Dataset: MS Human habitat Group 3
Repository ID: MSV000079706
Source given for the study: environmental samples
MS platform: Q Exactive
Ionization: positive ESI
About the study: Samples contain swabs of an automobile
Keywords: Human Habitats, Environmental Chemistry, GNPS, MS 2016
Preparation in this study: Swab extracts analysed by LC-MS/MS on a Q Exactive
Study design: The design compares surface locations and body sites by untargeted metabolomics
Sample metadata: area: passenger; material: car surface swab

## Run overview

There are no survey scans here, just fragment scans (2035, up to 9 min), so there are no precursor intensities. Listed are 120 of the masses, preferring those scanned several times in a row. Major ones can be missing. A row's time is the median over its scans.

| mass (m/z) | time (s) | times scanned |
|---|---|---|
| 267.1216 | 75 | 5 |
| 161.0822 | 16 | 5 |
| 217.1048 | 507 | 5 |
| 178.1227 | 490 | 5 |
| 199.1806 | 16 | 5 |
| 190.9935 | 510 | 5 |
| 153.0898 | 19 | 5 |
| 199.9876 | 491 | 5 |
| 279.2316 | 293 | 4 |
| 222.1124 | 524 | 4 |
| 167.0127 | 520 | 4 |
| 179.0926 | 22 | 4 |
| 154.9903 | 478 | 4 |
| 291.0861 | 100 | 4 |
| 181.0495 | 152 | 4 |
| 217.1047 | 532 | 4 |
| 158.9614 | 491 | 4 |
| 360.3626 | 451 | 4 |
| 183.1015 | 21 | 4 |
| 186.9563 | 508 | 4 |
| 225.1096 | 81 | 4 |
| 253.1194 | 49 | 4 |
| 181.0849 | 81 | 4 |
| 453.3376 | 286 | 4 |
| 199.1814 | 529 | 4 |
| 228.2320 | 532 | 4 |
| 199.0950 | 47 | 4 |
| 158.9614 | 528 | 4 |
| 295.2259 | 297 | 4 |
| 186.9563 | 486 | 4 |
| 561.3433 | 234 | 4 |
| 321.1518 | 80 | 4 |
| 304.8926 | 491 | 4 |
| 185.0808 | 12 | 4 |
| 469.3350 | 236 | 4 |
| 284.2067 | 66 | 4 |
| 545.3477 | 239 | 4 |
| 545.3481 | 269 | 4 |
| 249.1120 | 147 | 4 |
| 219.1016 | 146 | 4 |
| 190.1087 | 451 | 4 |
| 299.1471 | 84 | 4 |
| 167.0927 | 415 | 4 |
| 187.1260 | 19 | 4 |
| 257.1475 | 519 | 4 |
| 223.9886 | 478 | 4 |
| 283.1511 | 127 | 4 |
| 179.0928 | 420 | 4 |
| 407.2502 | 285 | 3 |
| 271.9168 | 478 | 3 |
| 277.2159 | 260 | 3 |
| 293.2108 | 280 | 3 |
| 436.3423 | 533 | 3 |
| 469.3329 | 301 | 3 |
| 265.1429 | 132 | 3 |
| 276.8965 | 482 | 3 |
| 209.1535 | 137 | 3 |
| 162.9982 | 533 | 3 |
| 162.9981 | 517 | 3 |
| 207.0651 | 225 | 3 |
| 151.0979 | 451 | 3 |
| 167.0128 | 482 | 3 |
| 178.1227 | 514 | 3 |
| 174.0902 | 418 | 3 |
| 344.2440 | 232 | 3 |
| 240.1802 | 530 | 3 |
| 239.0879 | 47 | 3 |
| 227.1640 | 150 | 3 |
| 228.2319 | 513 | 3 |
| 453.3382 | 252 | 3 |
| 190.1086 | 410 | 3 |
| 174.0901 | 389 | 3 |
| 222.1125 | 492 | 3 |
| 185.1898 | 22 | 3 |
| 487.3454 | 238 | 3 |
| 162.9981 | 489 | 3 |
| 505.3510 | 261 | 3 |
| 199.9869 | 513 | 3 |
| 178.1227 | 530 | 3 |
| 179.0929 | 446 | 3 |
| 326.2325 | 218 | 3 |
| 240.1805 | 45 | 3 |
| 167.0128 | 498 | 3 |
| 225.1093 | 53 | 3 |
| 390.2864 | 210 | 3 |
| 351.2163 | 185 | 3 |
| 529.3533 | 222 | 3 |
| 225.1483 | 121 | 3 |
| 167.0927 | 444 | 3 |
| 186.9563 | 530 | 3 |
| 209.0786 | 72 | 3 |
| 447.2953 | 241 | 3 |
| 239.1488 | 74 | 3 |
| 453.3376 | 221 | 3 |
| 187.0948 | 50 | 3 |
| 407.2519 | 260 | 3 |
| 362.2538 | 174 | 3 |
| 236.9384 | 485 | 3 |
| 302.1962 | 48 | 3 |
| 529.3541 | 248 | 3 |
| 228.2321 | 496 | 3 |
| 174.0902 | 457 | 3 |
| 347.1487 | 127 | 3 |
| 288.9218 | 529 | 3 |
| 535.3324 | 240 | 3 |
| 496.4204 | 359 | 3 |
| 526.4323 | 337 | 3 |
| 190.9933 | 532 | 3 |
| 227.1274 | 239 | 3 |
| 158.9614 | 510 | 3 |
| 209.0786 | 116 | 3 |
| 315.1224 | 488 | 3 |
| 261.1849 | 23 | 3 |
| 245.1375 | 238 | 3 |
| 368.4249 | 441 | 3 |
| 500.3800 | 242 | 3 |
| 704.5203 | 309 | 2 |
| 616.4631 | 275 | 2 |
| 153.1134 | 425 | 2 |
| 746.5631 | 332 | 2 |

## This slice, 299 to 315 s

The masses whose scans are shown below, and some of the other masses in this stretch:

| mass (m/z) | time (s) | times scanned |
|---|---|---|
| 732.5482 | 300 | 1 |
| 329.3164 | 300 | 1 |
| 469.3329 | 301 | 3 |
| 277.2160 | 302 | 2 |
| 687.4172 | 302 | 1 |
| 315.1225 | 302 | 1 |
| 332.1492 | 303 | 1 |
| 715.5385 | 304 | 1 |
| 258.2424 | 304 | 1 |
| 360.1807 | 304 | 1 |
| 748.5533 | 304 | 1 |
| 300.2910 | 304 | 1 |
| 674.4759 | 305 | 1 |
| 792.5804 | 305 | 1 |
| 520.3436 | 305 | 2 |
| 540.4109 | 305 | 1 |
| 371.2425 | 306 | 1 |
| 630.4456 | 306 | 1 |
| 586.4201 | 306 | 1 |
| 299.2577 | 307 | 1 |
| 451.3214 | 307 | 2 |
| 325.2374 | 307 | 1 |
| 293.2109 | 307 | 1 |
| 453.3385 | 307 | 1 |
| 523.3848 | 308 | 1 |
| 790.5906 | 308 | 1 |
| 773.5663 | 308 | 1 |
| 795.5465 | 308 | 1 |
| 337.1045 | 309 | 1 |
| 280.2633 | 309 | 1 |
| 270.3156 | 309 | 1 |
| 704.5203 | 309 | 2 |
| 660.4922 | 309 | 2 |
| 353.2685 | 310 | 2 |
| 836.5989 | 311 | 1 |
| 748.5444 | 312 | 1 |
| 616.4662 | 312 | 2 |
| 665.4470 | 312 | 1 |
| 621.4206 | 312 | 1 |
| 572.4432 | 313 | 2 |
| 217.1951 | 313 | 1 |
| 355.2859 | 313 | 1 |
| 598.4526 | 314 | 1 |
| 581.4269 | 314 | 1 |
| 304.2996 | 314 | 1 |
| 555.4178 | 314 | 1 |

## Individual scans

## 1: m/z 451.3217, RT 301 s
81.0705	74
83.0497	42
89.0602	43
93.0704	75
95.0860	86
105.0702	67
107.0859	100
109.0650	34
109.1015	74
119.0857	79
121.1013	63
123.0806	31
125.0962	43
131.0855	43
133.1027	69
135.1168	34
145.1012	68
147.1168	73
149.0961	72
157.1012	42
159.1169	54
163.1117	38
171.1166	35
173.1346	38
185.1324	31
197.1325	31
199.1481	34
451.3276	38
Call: Level 3: related to the [M+H]+ ion of a known compound, CC1(C(=O)O)CCC2(C)CCC3(C)C(=C2C1)CC(=O)C1C2(C)CCC(=O)C(C)(C)C2CCC13C, with -H2O (-18.0106 Da). 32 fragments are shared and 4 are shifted. Ion formula C30H43O3+. Probably water lost: an anhydro form, or an in-source dehydration ion of the same compound; the site is not known. The formula is firmer than the structure.
Annotated peaks:
m/z 81.0705 C6H9+
m/z 83.0497 C5H7O+
m/z 93.0704 C7H9+
m/z 95.0860 C7H11+
m/z 105.0702 C8H9+
m/z 107.0859 C8H11+
m/z 109.0650 C7H9O+
m/z 109.1015 C8H13+
m/z 119.0857 C9H11+
m/z 121.1013 C9H13+
m/z 123.0806 C8H11O+
m/z 131.0855 C10H11+
m/z 135.1168 C10H15+
m/z 145.1012 C11H13+
m/z 147.1168 C11H15+
m/z 149.0961 C10H13O+
m/z 157.1012 C12H13+
m/z 159.1169 C12H15+
m/z 163.1117 C11H15O+
m/z 171.1166 C13H15+
m/z 197.1325 C15H17+
m/z 199.1481 C15H19+

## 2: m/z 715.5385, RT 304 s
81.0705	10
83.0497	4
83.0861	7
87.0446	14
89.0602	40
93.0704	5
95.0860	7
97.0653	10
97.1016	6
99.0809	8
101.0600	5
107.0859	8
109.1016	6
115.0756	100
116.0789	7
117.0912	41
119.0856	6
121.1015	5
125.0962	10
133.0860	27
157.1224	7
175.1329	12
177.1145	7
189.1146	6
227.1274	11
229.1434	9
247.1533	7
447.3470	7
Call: Fragments with one fitting formula: 157.1224 C9H17O2+, 125.0962 C8H13O+, 121.1015 C9H13+, 119.0856 C9H11+, 117.0912 C6H13O2+, 115.0756 C6H11O2+, 109.1016 C8H13+, 107.0859 C8H11+, 101.0600 C5H9O2+, 99.0809 C6H11O+, 97.1016 C7H13+, 97.0653 C6H9O+, 95.0860 C7H11+, 93.0704 C7H9+, 89.0602 C4H9O2+, 87.0446 C4H7O2+, 83.0861 C6H11+, 81.0705 C6H9+. Commonly read as 89.0602 (polyethylene glycol unit), though other structures fit.

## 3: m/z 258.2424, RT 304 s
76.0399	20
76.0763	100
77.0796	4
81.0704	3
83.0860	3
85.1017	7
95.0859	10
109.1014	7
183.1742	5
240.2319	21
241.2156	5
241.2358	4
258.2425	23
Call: Lauric isopropanolamide, C15H31NO2, [M+H]+, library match (level 2). SMILES CCCCCCCCCCCC(=O)NCC(C)O Chain isomers are possible.
Annotated peaks:
m/z 76.0763 C3H10NO+
m/z 81.0704 C6H9+
m/z 83.0860 C6H11+
m/z 85.1017 C6H13+
m/z 95.0859 C7H11+
m/z 109.1014 C8H13+
m/z 183.1742 C12H23O+ (loss of C3H9NO)
m/z 240.2319 C15H30NO+ (loss of H2O)
m/z 241.2156 C15H29O2+ (loss of NH3)
m/z 258.2425 C15H32NO2+ (precursor)

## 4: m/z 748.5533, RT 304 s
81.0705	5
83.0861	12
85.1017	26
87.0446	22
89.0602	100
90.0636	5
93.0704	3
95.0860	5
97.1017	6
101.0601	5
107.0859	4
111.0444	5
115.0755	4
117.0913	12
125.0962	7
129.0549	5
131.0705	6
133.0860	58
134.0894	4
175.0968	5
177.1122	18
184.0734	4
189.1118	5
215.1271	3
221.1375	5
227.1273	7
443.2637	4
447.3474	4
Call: Fragments with one fitting formula: 131.0705 C6H11O3+, 125.0962 C8H13O+, 117.0913 C6H13O2+, 97.1017 C7H13+, 95.0860 C7H11+, 89.0602 C4H9O2+, 87.0446 C4H7O2+, 85.1017 C6H13+, 83.0861 C6H11+, 81.0705 C6H9+. Commonly read as 89.0602 (polyethylene glycol unit), though other structures fit. Formula candidates: C40H78NO11+ 0.17.

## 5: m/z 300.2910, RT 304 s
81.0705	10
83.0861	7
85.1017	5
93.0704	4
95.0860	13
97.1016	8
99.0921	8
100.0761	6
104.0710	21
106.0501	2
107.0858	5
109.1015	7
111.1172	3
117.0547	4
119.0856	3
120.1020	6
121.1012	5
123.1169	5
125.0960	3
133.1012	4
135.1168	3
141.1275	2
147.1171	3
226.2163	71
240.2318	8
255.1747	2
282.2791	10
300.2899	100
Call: The ion is C18H38NO2+. Estimated probability 0.94.
Annotated peaks:
m/z 81.0705 C6H9+
m/z 83.0861 C6H11+
m/z 85.1017 C6H13+
m/z 93.0704 C7H9+
m/z 95.0860 C7H11+
m/z 97.1016 C7H13+
m/z 100.0761 C5H10NO+
m/z 104.0710 C4H10NO2+
m/z 107.0858 C8H11+
m/z 109.1015 C8H13+
m/z 111.1172 C8H15+
m/z 119.0856 C9H11+
m/z 120.1020 C5H14NO2+
m/z 121.1012 C9H13+
m/z 123.1169 C9H15+
m/z 135.1168 C10H15+
m/z 226.2163 C14H28NO+ (loss of C4H10O)
m/z 240.2318 C15H30NO+ (loss of C3H8O)
m/z 282.2791 C18H36NO+ (loss of H2O)
m/z 300.2899 C18H38NO2+ (precursor)

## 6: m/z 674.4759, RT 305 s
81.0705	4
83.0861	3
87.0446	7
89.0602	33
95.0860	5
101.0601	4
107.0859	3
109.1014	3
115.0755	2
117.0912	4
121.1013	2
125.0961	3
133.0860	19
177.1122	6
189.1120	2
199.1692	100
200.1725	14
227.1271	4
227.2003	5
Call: Formula candidates: C36H69NO8P+ 0.68. If right, neutral C36H68NO8P, [M+H]+. Under C36H69NO8P+: fragments: 227.2003 C14H27O2+, 199.1692 C12H23O2+, 101.0601 C5H9O2+, 95.0860 C7H11+, 87.0446 C4H7O2+.

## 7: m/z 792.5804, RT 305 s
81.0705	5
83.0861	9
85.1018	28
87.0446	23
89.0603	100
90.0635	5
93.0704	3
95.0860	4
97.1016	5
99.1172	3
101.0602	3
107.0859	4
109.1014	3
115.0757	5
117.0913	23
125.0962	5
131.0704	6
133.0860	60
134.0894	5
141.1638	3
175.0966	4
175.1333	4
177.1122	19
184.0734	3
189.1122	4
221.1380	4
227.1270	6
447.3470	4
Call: Fragments with one fitting formula: 131.0704 C6H11O3+, 125.0962 C8H13O+, 117.0913 C6H13O2+, 89.0603 C4H9O2+, 87.0446 C4H7O2+, 85.1018 C6H13+, 83.0861 C6H11+. Commonly read as 89.0603 (polyethylene glycol unit), though other structures fit.

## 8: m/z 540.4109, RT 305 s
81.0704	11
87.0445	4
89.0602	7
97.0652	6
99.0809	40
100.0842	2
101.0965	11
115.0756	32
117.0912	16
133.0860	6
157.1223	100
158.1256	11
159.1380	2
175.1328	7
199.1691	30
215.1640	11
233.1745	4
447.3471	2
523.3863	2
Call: Ion C27H58NO9+, likely [M+NH4]+ of C27H54O9; structure open. Estimated probability 0.95. Class: Organooxygen compounds.
Ranked candidates for C27H54O9 [M+NH4]+:
C=CCOCC(C)OCC(C)OCC(C)OCC(C)OCC(C)OCC(C)OCC(C)OCC(C)O (in silico) 0.20
other 0.80
Annotated peaks:
m/z 81.0704 C6H9+
m/z 89.0602 C4H9O2+
m/z 97.0652 C6H9O+
m/z 99.0809 C6H11O+
m/z 101.0965 C6H13O+
m/z 115.0756 C6H11O2+
m/z 117.0912 C6H13O2+
m/z 157.1223 C9H17O2+
m/z 175.1328 C9H19O3+
m/z 199.1691 C12H23O2+
m/z 215.1640 C12H23O3+

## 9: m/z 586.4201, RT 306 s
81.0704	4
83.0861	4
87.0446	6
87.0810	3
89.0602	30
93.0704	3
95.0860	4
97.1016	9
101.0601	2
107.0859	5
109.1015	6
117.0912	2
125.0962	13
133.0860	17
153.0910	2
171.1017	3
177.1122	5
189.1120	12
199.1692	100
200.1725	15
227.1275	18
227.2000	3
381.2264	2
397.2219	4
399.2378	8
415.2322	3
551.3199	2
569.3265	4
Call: Fragments with one fitting formula: 125.0962 C8H13O+, 109.1015 C8H13+, 97.1016 C7H13+, 89.0602 C4H9O2+, 87.0446 C4H7O2+. Commonly read as 89.0602 (polyethylene glycol unit), though other structures fit.

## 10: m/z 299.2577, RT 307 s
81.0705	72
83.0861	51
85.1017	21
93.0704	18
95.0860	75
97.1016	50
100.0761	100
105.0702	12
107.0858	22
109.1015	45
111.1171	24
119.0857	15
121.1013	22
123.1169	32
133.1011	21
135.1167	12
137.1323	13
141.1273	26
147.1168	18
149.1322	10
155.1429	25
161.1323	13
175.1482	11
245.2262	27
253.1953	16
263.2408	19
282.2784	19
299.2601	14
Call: Ion C18H35O3+, likely [M+H]+ of C18H34O3; structure open. Estimated probability 0.77.
Ranked candidates for C18H34O3 [M+H]+:
FA 18:1+1O, CCCCCCCCC1OC1CCCCCCCC(=O)O 0.22
other 0.78
Annotated peaks:
m/z 81.0705 C6H9+
m/z 83.0861 C6H11+
m/z 85.1017 C6H13+
m/z 93.0704 C7H9+
m/z 95.0860 C7H11+
m/z 97.1016 C7H13+
m/z 105.0702 C8H9+
m/z 107.0858 C8H11+
m/z 109.1015 C8H13+
m/z 111.1171 C8H15+
m/z 119.0857 C9H11+
m/z 121.1013 C9H13+
m/z 123.1169 C9H15+
m/z 135.1167 C10H15+
m/z 137.1323 C10H17+
m/z 141.1273 C9H17O+
m/z 147.1168 C11H15+
m/z 149.1322 C11H17+
m/z 155.1429 C10H19O+
m/z 161.1323 C12H17+
m/z 245.2262 C18H29+ (loss of 3 H2O)
m/z 299.2601 C18H35O3+ (precursor)

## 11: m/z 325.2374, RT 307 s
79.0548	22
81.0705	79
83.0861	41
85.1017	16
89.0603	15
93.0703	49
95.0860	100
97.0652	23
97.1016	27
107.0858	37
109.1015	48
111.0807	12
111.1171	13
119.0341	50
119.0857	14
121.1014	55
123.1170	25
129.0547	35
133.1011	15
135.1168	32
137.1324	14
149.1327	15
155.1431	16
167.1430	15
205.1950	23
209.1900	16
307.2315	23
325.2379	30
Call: A weak lead: MG 16:3, C19H32O4, [M+H]+. Estimated probability 0.51.
Annotated peaks:
m/z 79.0548 C6H7+
m/z 81.0705 C6H9+
m/z 83.0861 C6H11+
m/z 85.1017 C6H13+
m/z 93.0703 C7H9+
m/z 95.0860 C7H11+
m/z 97.0652 C6H9O+
m/z 97.1016 C7H13+
m/z 107.0858 C8H11+
m/z 109.1015 C8H13+
m/z 111.0807 C7H11O+
m/z 111.1171 C8H15+
m/z 119.0341 C4H7O4+
m/z 119.0857 C9H11+
m/z 121.1014 C9H13+
m/z 123.1170 C9H15+
m/z 129.0547 C6H9O3+
m/z 135.1168 C10H15+
m/z 137.1324 C10H17+
m/z 149.1327 C11H17+
m/z 155.1431 C10H19O+
m/z 167.1430 C11H19O+
m/z 205.1950 C15H25+
m/z 209.1900 C14H25O+
m/z 325.2379 C19H33O4+ (precursor)

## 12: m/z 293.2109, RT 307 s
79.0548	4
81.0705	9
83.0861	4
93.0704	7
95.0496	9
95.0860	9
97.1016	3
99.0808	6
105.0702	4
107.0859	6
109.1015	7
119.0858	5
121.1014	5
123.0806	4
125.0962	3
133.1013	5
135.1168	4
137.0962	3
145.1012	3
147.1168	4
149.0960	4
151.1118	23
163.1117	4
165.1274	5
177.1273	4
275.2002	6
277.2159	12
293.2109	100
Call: The ion is C18H29O3+. Estimated probability 1.00. Class: Fatty Acyls.
Annotated peaks:
m/z 79.0548 C6H7+
m/z 81.0705 C6H9+
m/z 83.0861 C6H11+
m/z 93.0704 C7H9+
m/z 95.0496 C6H7O+
m/z 95.0860 C7H11+
m/z 97.1016 C7H13+
m/z 99.0808 C6H11O+
m/z 105.0702 C8H9+
m/z 107.0859 C8H11+
m/z 109.1015 C8H13+
m/z 119.0858 C9H11+
m/z 121.1014 C9H13+
m/z 123.0806 C8H11O+
m/z 125.0962 C8H13O+
m/z 135.1168 C10H15+
m/z 137.0962 C9H13O+
m/z 145.1012 C11H13+
m/z 147.1168 C11H15+
m/z 149.0960 C10H13O+
m/z 151.1118 C10H15O+
m/z 163.1117 C11H15O+
m/z 165.1274 C11H17O+
m/z 177.1273 C12H17O+
m/z 275.2002 C18H27O2+ (loss of H2O)
m/z 293.2109 C18H29O3+ (precursor)

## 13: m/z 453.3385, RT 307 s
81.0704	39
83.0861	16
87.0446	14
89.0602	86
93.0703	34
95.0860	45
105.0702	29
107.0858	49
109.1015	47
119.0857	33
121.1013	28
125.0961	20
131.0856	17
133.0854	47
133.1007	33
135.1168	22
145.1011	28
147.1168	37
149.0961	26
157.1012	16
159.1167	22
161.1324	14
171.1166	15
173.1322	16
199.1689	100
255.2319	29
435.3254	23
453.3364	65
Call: The ion is C30H45O3+. Estimated probability 0.98.
Annotated peaks:
m/z 81.0704 C6H9+
m/z 83.0861 C6H11+
m/z 87.0446 C4H7O2+
m/z 93.0703 C7H9+
m/z 95.0860 C7H11+
m/z 105.0702 C8H9+
m/z 107.0858 C8H11+
m/z 109.1015 C8H13+
m/z 119.0857 C9H11+
m/z 121.1013 C9H13+
m/z 125.0961 C8H13O+
m/z 131.0856 C10H11+
m/z 135.1168 C10H15+
m/z 145.1011 C11H13+
m/z 147.1168 C11H15+
m/z 149.0961 C10H13O+
m/z 157.1012 C12H13+
m/z 159.1167 C12H15+
m/z 161.1324 C12H17+
m/z 171.1166 C13H15+
m/z 173.1322 C13H17+
m/z 199.1689 C12H23O2+
m/z 255.2319 C16H31O2+
m/z 435.3254 C30H43O2+ (loss of H2O)
m/z 453.3364 C30H45O3+ (precursor)

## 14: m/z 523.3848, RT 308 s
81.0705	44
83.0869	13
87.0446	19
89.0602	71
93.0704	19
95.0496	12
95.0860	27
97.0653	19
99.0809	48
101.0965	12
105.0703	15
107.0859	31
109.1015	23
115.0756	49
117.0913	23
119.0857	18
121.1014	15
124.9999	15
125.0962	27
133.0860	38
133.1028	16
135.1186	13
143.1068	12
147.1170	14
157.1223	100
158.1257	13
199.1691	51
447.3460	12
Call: Elutes with scan 8, and together they fit one molecule, C27H54O9, as [M+NH4]+ there and [M+H]+ here. So this ion is probably C27H55O9+.
Annotated peaks:
m/z 81.0705 C6H9+
m/z 87.0446 C4H7O2+
m/z 89.0602 C4H9O2+
m/z 93.0704 C7H9+
m/z 95.0496 C6H7O+
m/z 95.0860 C7H11+
m/z 97.0653 C6H9O+
m/z 99.0809 C6H11O+
m/z 101.0965 C6H13O+
m/z 105.0703 C8H9+
m/z 107.0859 C8H11+
m/z 109.1015 C8H13+
m/z 115.0756 C6H11O2+
m/z 117.0913 C6H13O2+
m/z 119.0857 C9H11+
m/z 121.1014 C9H13+
m/z 125.0962 C8H13O+
m/z 143.1068 C8H15O2+
m/z 147.1170 C11H15+
m/z 157.1223 C9H17O2+
m/z 199.1691 C12H23O2+

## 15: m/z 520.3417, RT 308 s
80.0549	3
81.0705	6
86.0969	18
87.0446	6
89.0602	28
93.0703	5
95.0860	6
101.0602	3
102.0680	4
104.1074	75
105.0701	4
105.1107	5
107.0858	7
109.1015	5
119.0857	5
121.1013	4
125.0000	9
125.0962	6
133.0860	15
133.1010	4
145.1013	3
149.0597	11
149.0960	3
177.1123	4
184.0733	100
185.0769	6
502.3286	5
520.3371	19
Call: Level 3: LPC 18:2 | C26H50NO7P | [M+H]+.
Annotated peaks:
m/z 81.0705 C6H9+
m/z 86.0969 C5H12N+
m/z 87.0446 C4H7O2+
m/z 93.0703 C7H9+
m/z 95.0860 C7H11+
m/z 104.1074 C5H14NO+
m/z 107.0858 C8H11+
m/z 109.1015 C8H13+
m/z 119.0857 C9H11+
m/z 125.0000 C2H6O4P+
m/z 125.0962 C8H13O+
m/z 149.0597 C9H9O2+
m/z 184.0733 C5H15NO4P+
m/z 502.3286 C26H49NO6P+ (loss of H2O)
m/z 520.3371 C26H51NO7P+ (precursor)

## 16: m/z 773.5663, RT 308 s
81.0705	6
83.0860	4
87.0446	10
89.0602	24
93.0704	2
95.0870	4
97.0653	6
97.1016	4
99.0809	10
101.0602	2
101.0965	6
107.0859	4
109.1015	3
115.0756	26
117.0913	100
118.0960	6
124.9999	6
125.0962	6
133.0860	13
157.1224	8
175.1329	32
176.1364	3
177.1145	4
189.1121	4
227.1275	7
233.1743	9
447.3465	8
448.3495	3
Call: Tentatively CC(O)COC(C)COC(C)COC(C)COC(C)COC(C)COC(C)COC(C)COC(C)COC(C)COC(C)COC(C)COC(C)CO (C39H80O14, [M+H]+). Estimated probability 0.61.
Ranked candidates for C39H80O14 [M+H]+:
CC(O)COC(C)COC(C)COC(C)COC(C)COC(C)COC(C)COC(C)COC(C)COC(C)COC(C)COC(C)COC(C)CO 0.61
other 0.39
Annotated peaks:
m/z 81.0705 C6H9+
m/z 83.0860 C6H11+
m/z 87.0446 C4H7O2+
m/z 89.0602 C4H9O2+
m/z 97.0653 C6H9O+
m/z 99.0809 C6H11O+
m/z 101.0965 C6H13O+
m/z 115.0756 C6H11O2+
m/z 117.0913 C6H13O2+
m/z 125.0962 C8H13O+
m/z 157.1224 C9H17O2+
m/z 175.1329 C9H19O3+
m/z 227.1275 C12H19O4+
m/z 233.1743 C12H25O4+

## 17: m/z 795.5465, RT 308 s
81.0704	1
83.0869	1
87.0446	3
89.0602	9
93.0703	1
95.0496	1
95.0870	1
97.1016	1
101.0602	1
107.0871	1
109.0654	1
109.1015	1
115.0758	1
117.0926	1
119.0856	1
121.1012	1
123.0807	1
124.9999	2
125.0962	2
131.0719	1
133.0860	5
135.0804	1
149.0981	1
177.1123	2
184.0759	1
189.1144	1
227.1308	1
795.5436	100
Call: Elutes with scan 16, and together they fit one molecule, C39H80O14, as [M+H]+ there and [M+Na]+ here. Tentatively CC(O)COC(C)COC(C)COC(C)COC(C)COC(C)COC(C)COC(C)COC(C)COC(C)COC(C)COC(C)COC(C)CO (C39H80O14, [M+Na]+). This ion alone may not settle the call. Estimated probability 0.56.
Annotated peaks:
m/z 81.0704 C6H9+
m/z 87.0446 C4H7O2+
m/z 89.0602 C4H9O2+
m/z 93.0703 C7H9+
m/z 95.0496 C6H7O+
m/z 97.1016 C7H13+
m/z 101.0602 C5H9O2+
m/z 109.0654 C7H9O+
m/z 109.1015 C8H13+
m/z 115.0758 C6H11O2+
m/z 119.0856 C9H11+
m/z 121.1012 C9H13+
m/z 123.0807 C8H11O+
m/z 125.0962 C8H13O+
m/z 135.0804 C9H11O+
m/z 177.1123 C8H17O4+
m/z 795.5436 C39H80NaO14+ (precursor)

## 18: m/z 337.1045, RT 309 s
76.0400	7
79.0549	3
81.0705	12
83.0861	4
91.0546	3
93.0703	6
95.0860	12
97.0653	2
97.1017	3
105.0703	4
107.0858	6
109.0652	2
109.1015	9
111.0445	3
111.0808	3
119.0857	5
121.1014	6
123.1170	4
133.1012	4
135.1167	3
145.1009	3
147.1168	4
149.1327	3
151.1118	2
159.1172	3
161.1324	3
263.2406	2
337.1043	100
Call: Ion C18H18NaO5+, likely [M+Na]+ of C18H18O5; structure open. Estimated probability 0.77.
Annotated peaks:
m/z 79.0549 C6H7+
m/z 81.0705 C6H9+
m/z 83.0861 C6H11+
m/z 91.0546 C7H7+
m/z 93.0703 C7H9+
m/z 95.0860 C7H11+
m/z 97.0653 C6H9O+
m/z 97.1017 C7H13+
m/z 105.0703 C8H9+
m/z 107.0858 C8H11+
m/z 109.0652 C7H9O+
m/z 109.1015 C8H13+
m/z 111.0445 C6H7O2+
m/z 111.0808 C7H11O+
m/z 119.0857 C9H11+
m/z 121.1014 C9H13+
m/z 135.1167 C10H15+
m/z 145.1009 C11H13+
m/z 147.1168 C11H15+
m/z 151.1118 C10H15O+
m/z 159.1172 C12H15+
m/z 337.1043 C18H18NaO5+ (precursor)

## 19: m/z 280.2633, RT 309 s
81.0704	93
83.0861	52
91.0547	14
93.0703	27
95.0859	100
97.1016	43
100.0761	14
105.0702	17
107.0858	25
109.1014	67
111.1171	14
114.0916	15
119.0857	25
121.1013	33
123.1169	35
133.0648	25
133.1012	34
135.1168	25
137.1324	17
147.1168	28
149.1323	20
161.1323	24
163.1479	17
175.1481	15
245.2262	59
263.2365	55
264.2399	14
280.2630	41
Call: Probably FA 18:2 amide, C18H33NO, as [M+H]+. Estimated probability 0.78.
Annotated peaks:
m/z 81.0704 C6H9+
m/z 83.0861 C6H11+
m/z 91.0547 C7H7+
m/z 93.0703 C7H9+
m/z 95.0859 C7H11+
m/z 97.1016 C7H13+
m/z 100.0761 C5H10NO+
m/z 105.0702 C8H9+
m/z 107.0858 C8H11+
m/z 109.1014 C8H13+
m/z 111.1171 C8H15+
m/z 114.0916 C6H12NO+
m/z 119.0857 C9H11+
m/z 121.1013 C9H13+
m/z 123.1169 C9H15+
m/z 135.1168 C10H15+
m/z 137.1324 C10H17+
m/z 147.1168 C11H15+
m/z 149.1323 C11H17+
m/z 163.1479 C12H19+
m/z 245.2262 C18H29+ (loss of H2O + NH3)
m/z 263.2365 C18H31O+ (loss of NH3)
m/z 280.2630 C18H34NO+ (precursor)

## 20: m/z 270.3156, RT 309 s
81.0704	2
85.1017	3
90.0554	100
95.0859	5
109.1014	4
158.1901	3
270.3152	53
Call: The ion is C18H40N+. Some main peaks are unassigned, so the spectrum may be mixed.

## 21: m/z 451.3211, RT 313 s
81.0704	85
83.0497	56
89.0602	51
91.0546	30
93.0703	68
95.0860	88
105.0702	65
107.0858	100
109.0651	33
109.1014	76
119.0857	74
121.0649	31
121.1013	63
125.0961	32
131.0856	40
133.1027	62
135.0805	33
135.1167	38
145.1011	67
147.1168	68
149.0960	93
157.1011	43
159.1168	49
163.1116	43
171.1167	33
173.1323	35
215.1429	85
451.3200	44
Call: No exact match. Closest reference: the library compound, CC1(C(=O)O)CCC2(C)CCC3(C)C(=C2C1)CC(=O)C1C2(C)CCC(=O)C(C)(C)C2CCC13C ([M+H]+ 469.3312), shifted by -18.0106 (-H2O). 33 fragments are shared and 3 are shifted. That gives C30H43O3+. Likely change: water lost: an anhydro form, or an in-source dehydration ion of the same compound. The formula is firmer than the structure.
Annotated peaks:
m/z 81.0704 C6H9+
m/z 83.0497 C5H7O+
m/z 91.0546 C7H7+
m/z 93.0703 C7H9+
m/z 95.0860 C7H11+
m/z 105.0702 C8H9+
m/z 107.0858 C8H11+
m/z 109.0651 C7H9O+
m/z 109.1014 C8H13+
m/z 119.0857 C9H11+
m/z 121.0649 C8H9O+
m/z 121.1013 C9H13+
m/z 131.0856 C10H11+
m/z 135.0805 C9H11O+
m/z 135.1167 C10H15+
m/z 145.1011 C11H13+
m/z 147.1168 C11H15+
m/z 149.0960 C10H13O+
m/z 157.1011 C12H13+
m/z 159.1168 C12H15+
m/z 163.1116 C11H15O+
m/z 171.1167 C13H15+
m/z 173.1323 C13H17+
m/z 215.1429 C15H19O+
m/z 451.3200 C30H43O3+ (precursor)

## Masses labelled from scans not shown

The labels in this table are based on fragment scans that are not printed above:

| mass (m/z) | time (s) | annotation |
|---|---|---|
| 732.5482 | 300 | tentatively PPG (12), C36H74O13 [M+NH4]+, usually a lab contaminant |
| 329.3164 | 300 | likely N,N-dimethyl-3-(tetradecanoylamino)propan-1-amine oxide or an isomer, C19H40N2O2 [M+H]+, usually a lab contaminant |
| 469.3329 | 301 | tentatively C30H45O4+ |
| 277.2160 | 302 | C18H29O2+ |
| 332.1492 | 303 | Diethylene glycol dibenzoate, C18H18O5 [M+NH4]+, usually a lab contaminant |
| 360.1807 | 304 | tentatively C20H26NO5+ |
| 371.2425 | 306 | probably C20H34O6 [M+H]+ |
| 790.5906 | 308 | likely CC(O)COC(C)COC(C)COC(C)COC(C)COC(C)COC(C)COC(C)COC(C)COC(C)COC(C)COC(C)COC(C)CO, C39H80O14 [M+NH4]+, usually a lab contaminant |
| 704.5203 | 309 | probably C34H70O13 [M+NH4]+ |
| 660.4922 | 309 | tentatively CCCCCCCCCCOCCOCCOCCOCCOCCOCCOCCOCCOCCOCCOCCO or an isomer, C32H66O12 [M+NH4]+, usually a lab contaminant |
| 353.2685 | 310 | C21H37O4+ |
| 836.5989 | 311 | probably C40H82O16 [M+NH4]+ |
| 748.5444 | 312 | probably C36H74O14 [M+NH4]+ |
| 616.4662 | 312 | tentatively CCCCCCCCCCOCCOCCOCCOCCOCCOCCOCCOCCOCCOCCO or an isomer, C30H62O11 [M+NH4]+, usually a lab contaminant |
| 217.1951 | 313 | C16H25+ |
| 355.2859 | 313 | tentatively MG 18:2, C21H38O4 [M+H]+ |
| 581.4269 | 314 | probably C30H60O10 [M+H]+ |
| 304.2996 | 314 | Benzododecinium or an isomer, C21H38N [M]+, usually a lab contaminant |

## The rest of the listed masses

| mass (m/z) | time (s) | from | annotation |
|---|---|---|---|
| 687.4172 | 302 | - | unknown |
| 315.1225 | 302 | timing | probably [M+H]+ of the molecule that gives 332.1492 (Diethylene glycol dibenzoate), usually a lab contaminant |
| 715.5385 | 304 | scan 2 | unknown |
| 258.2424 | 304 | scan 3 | putatively Lauric isopropanolamide or an isomer, C15H31NO2 [M+H]+ |
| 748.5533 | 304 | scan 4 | unknown |
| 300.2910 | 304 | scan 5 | C18H38NO2+ |
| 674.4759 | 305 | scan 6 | unknown |
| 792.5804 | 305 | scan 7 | unknown |
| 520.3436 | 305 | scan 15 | LPC 18:2, C26H50NO7P [M+H]+ |
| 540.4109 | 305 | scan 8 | probably C27H54O9 [M+NH4]+ |
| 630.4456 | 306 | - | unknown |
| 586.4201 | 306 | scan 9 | unknown |
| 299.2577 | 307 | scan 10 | probably C18H34O3 [M+H]+ |
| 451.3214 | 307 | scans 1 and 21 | C30H43O3+ |
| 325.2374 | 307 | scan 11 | tentatively MG 16:3, C19H32O4 [M+H]+ |
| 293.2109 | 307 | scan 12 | C18H29O3+ |
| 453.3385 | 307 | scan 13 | C30H45O3+ |
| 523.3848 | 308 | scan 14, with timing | probably [M+H]+ of the molecule that gives 540.4109 (C27H54O9) |
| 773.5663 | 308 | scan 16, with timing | probably [M+H]+ of the molecule that gives 790.5906 (C39H80O14), usually a lab contaminant |
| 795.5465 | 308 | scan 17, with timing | probably [M+Na]+ of the molecule that gives 790.5906 (C39H80O14), usually a lab contaminant |
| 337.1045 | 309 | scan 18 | probably C18H18O5 [M+Na]+ |
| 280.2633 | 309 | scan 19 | likely FA 18:2 amide, C18H33NO [M+H]+ |
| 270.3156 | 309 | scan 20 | probably C18H40N+ (the spectrum may be mixed) |
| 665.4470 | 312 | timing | probably [M+Na]+ of the molecule that gives 660.4922 (tentatively CCCCCCCCCCOCCOCCOCCOCCOCCOCCOCCOCCOCCOCCOCCO or an isomer), usually a lab contaminant |
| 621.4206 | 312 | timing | probably [M+Na]+ of the molecule that gives 616.4662 (tentatively CCCCCCCCCCOCCOCCOCCOCCOCCOCCOCCOCCOCCOCCO or an isomer), usually a lab contaminant |
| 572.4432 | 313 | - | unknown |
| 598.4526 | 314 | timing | probably [M+NH4]+ of the molecule that gives 581.4269 (C30H60O10) |
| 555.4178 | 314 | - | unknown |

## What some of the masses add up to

- At 303 s, 2 masses probably come from one molecule, Diethylene glycol dibenzoate (C18H18O5), usually a lab contaminant: 332.1492 [M+NH4]+ and 315.1225 [M+H]+.
- At 305 s, 2 masses probably come from one molecule, C27H54O9: 540.4109 [M+NH4]+ and 523.3848 [M+H]+.
- At 308 s, 3 masses probably come from one molecule, likely CC(O)COC(C)COC(C)COC(C)COC(C)COC(C)COC(C)COC(C)COC(C)COC(C)COC(C)COC(C)COC(C)CO (C39H80O14), usually a lab contaminant: 790.5906 [M+NH4]+, 773.5663 [M+H]+ and 795.5465 [M+Na]+.
- At 309 s, 2 masses probably come from one molecule, tentatively CCCCCCCCCCOCCOCCOCCOCCOCCOCCOCCOCCOCCOCCOCCO or an isomer (C32H66O12), usually a lab contaminant: 660.4922 [M+NH4]+ and 665.4470 [M+Na]+.
- At 312 s, 2 masses probably come from one molecule, tentatively CCCCCCCCCCOCCOCCOCCOCCOCCOCCOCCOCCOCCOCCO or an isomer (C30H62O11), usually a lab contaminant: 616.4662 [M+NH4]+ and 621.4206 [M+Na]+.
- At 314 s, 2 masses probably come from one molecule, C30H60O10: 581.4269 [M+H]+ and 598.4526 [M+NH4]+.